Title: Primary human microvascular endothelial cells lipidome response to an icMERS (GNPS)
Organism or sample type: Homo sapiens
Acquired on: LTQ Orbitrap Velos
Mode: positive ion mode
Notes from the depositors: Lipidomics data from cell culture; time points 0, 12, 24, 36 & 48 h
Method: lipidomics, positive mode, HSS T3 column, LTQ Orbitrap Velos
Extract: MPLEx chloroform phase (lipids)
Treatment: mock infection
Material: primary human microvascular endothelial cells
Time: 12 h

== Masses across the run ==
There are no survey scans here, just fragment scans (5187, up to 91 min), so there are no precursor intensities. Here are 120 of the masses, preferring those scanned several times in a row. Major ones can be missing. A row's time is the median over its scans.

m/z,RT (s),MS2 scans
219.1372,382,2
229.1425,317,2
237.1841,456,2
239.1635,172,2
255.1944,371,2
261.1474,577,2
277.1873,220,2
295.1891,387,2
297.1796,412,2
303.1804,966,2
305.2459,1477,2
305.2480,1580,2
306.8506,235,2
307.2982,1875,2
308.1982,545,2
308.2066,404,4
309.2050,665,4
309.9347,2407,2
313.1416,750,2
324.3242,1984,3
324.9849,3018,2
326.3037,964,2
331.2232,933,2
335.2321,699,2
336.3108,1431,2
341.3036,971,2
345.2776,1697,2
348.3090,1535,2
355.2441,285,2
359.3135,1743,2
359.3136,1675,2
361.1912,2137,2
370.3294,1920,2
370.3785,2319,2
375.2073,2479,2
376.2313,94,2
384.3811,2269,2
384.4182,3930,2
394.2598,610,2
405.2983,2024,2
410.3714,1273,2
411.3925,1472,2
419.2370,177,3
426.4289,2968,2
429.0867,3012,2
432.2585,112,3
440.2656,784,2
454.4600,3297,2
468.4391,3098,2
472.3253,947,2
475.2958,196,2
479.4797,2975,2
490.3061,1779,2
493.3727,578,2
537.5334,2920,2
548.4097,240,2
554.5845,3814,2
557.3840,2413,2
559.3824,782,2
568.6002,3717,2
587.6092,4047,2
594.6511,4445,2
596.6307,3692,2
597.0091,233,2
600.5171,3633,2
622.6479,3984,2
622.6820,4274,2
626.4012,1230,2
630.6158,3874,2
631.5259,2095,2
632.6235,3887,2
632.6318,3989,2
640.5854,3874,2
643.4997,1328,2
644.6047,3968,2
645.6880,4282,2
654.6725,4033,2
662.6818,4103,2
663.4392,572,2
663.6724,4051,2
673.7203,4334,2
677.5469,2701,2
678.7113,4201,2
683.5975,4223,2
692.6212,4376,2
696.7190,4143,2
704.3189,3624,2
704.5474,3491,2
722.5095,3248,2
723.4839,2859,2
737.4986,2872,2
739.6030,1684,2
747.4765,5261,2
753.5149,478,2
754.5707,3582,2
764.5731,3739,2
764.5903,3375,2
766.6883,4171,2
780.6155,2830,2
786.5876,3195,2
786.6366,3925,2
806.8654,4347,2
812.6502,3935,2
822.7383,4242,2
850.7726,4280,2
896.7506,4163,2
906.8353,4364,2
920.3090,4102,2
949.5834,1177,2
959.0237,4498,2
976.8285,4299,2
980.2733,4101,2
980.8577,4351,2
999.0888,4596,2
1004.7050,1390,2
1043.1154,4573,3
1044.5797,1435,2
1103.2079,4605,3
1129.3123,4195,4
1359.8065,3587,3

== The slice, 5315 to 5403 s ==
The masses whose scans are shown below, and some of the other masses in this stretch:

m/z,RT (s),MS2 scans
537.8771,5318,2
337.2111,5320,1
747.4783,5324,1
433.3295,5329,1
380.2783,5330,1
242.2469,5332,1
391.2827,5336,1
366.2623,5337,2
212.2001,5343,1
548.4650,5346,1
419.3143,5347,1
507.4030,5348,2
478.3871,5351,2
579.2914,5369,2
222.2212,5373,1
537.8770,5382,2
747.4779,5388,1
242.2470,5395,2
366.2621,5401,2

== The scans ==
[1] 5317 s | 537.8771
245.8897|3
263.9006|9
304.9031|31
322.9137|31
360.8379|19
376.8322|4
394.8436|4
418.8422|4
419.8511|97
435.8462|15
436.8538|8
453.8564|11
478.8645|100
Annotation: Reads as inorganic or metal-containing ion.

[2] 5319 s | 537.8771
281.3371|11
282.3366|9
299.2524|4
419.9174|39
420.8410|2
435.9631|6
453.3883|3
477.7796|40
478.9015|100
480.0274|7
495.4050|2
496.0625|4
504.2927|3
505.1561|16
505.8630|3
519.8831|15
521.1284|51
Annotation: Reads as inorganic or metal-containing ion. This scan alone may not settle the call.

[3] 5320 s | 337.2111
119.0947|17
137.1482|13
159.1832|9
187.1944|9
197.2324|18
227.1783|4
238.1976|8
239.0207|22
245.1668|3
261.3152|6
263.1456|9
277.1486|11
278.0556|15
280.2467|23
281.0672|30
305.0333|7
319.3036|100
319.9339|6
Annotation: Ion formula probably C18H29N2O4+. Much of the strong signal is not assigned to this ion.

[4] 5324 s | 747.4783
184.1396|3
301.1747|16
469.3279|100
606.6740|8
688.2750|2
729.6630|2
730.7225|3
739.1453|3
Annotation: Ion formula probably C44H68NaO8+. This scan alone may not settle the call.

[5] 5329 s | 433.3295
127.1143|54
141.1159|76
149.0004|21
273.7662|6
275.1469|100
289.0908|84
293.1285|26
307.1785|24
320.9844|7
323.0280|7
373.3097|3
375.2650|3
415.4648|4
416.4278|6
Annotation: Ion formula probably C27H45O4+. Another ion of the same compound would help confirm this. Much of the strong signal is not assigned to this ion.

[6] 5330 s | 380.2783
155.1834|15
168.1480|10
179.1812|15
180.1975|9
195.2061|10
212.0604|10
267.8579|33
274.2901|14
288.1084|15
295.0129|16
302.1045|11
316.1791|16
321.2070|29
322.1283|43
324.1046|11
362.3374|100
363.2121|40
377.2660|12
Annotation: Ion formula probably C22H38NO4+. This scan alone may not settle the call. Much of the strong signal is not assigned to this ion.

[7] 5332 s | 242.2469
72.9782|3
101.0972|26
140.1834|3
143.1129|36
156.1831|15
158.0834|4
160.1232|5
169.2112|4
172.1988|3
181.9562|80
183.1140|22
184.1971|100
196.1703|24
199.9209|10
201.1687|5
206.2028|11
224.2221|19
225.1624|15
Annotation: Ion formula probably C15H32NO+. Much of the strong signal is not assigned to this ion.

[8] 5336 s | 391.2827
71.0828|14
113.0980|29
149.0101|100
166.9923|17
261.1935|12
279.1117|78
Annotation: Ion formula probably C24H39O4+. This scan alone may not settle the call. Much of the strong signal is not assigned to this ion.

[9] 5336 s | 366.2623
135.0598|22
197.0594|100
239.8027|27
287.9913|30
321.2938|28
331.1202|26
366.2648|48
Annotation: Ion formula probably C21H36NO4+. This scan alone may not settle the call.

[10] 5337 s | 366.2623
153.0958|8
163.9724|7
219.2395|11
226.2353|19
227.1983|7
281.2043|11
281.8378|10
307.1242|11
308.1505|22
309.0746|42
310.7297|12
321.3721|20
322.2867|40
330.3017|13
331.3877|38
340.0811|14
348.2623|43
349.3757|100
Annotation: Ion formula probably C21H36NO4+. Much of the strong signal is not assigned to this ion.

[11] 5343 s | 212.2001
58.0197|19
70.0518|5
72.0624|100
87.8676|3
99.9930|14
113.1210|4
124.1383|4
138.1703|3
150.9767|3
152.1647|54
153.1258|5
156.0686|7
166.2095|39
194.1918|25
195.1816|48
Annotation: Ion formula probably C13H26NO+. Much of the strong signal is not assigned to this ion.

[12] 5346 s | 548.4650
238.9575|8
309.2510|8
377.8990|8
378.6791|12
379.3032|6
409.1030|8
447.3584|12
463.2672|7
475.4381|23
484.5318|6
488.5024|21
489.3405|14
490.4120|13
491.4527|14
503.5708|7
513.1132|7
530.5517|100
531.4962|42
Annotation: Ion formula probably C34H62NO4+. This scan alone may not settle the call. Much of the strong signal is not assigned to this ion.

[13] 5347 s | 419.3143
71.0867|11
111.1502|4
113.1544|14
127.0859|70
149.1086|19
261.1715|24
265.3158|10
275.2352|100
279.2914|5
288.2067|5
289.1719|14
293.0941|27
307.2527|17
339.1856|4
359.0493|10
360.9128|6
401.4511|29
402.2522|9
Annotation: Ion formula probably C26H43O4+. This scan alone may not settle the call. Much of the strong signal is not assigned to this ion.

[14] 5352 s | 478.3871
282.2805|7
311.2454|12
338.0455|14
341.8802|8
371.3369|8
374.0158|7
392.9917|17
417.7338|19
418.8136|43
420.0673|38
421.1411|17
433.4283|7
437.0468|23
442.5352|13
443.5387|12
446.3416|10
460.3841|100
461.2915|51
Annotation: Ion formula probably C29H52NO4+. Much of the strong signal is not assigned to this ion.

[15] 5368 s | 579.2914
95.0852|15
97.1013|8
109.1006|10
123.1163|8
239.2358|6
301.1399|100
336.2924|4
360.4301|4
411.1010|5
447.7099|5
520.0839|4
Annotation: Ion formula probably C32H44NaO8+.
Peak assignments: 301.1399 = C16H22NaO4+; 239.2358 = C16H31O+; 123.1163 = C9H15+; 109.1006 = C8H13+; 97.1013 = C7H13+; 95.0852 = C7H11+

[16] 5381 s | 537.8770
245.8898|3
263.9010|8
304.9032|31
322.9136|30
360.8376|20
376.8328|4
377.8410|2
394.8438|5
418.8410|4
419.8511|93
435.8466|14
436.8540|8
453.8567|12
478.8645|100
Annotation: Reads as inorganic or metal-containing ion.

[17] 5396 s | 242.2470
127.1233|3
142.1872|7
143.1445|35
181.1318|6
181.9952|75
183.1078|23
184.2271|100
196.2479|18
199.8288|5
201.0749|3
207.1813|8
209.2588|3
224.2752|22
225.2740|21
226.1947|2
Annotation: Ion formula probably C15H32NO+. This scan alone may not settle the call. Much of the strong signal is not assigned to this ion.

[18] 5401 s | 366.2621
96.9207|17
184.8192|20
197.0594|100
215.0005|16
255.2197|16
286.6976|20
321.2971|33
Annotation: Ion formula probably C21H36NO4+.

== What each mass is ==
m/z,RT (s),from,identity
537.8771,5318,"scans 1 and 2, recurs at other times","probably an inorganic or metal-containing ion (perhaps background, or a peak's tail)"
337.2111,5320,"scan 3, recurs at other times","tentatively C18H29N2O4+ (the spectrum may be mixed) (perhaps background, or a peak's tail)"
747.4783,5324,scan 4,tentatively C44H68NaO8+
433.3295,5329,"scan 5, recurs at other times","tentatively C27H45O4+ (the spectrum may be mixed) (perhaps background, or a peak's tail)"
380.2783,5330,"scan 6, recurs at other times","tentatively C22H38NO4+ (the spectrum may be mixed) (perhaps background, or a peak's tail)"
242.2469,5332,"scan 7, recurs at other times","tentatively C15H32NO+ (the spectrum may be mixed) (perhaps background, or a peak's tail)"
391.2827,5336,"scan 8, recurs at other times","tentatively C24H39O4+ (the spectrum may be mixed) (perhaps background, or a peak's tail)"
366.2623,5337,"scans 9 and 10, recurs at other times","tentatively C21H36NO4+ (perhaps background, or a peak's tail)"
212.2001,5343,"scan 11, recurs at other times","tentatively C13H26NO+ (the spectrum may be mixed) (perhaps background, or a peak's tail)"
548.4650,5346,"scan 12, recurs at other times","tentatively C34H62NO4+ (the spectrum may be mixed) (perhaps background, or a peak's tail)"
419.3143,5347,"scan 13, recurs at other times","tentatively C26H43O4+ (the spectrum may be mixed) (perhaps background, or a peak's tail)"
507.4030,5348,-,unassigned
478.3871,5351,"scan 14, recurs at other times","tentatively C29H52NO4+ (the spectrum may be mixed) (perhaps background, or a peak's tail)"
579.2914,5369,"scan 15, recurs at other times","tentatively C32H44NaO8+ (perhaps background, or a peak's tail)"
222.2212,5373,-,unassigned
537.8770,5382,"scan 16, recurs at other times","probably an inorganic or metal-containing ion (perhaps background, or a peak's tail)"
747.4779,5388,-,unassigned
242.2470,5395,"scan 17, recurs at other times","tentatively C15H32NO+ (the spectrum may be mixed) (perhaps background, or a peak's tail)"
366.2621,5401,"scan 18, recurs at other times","tentatively C21H36NO4+ (perhaps background, or a peak's tail)"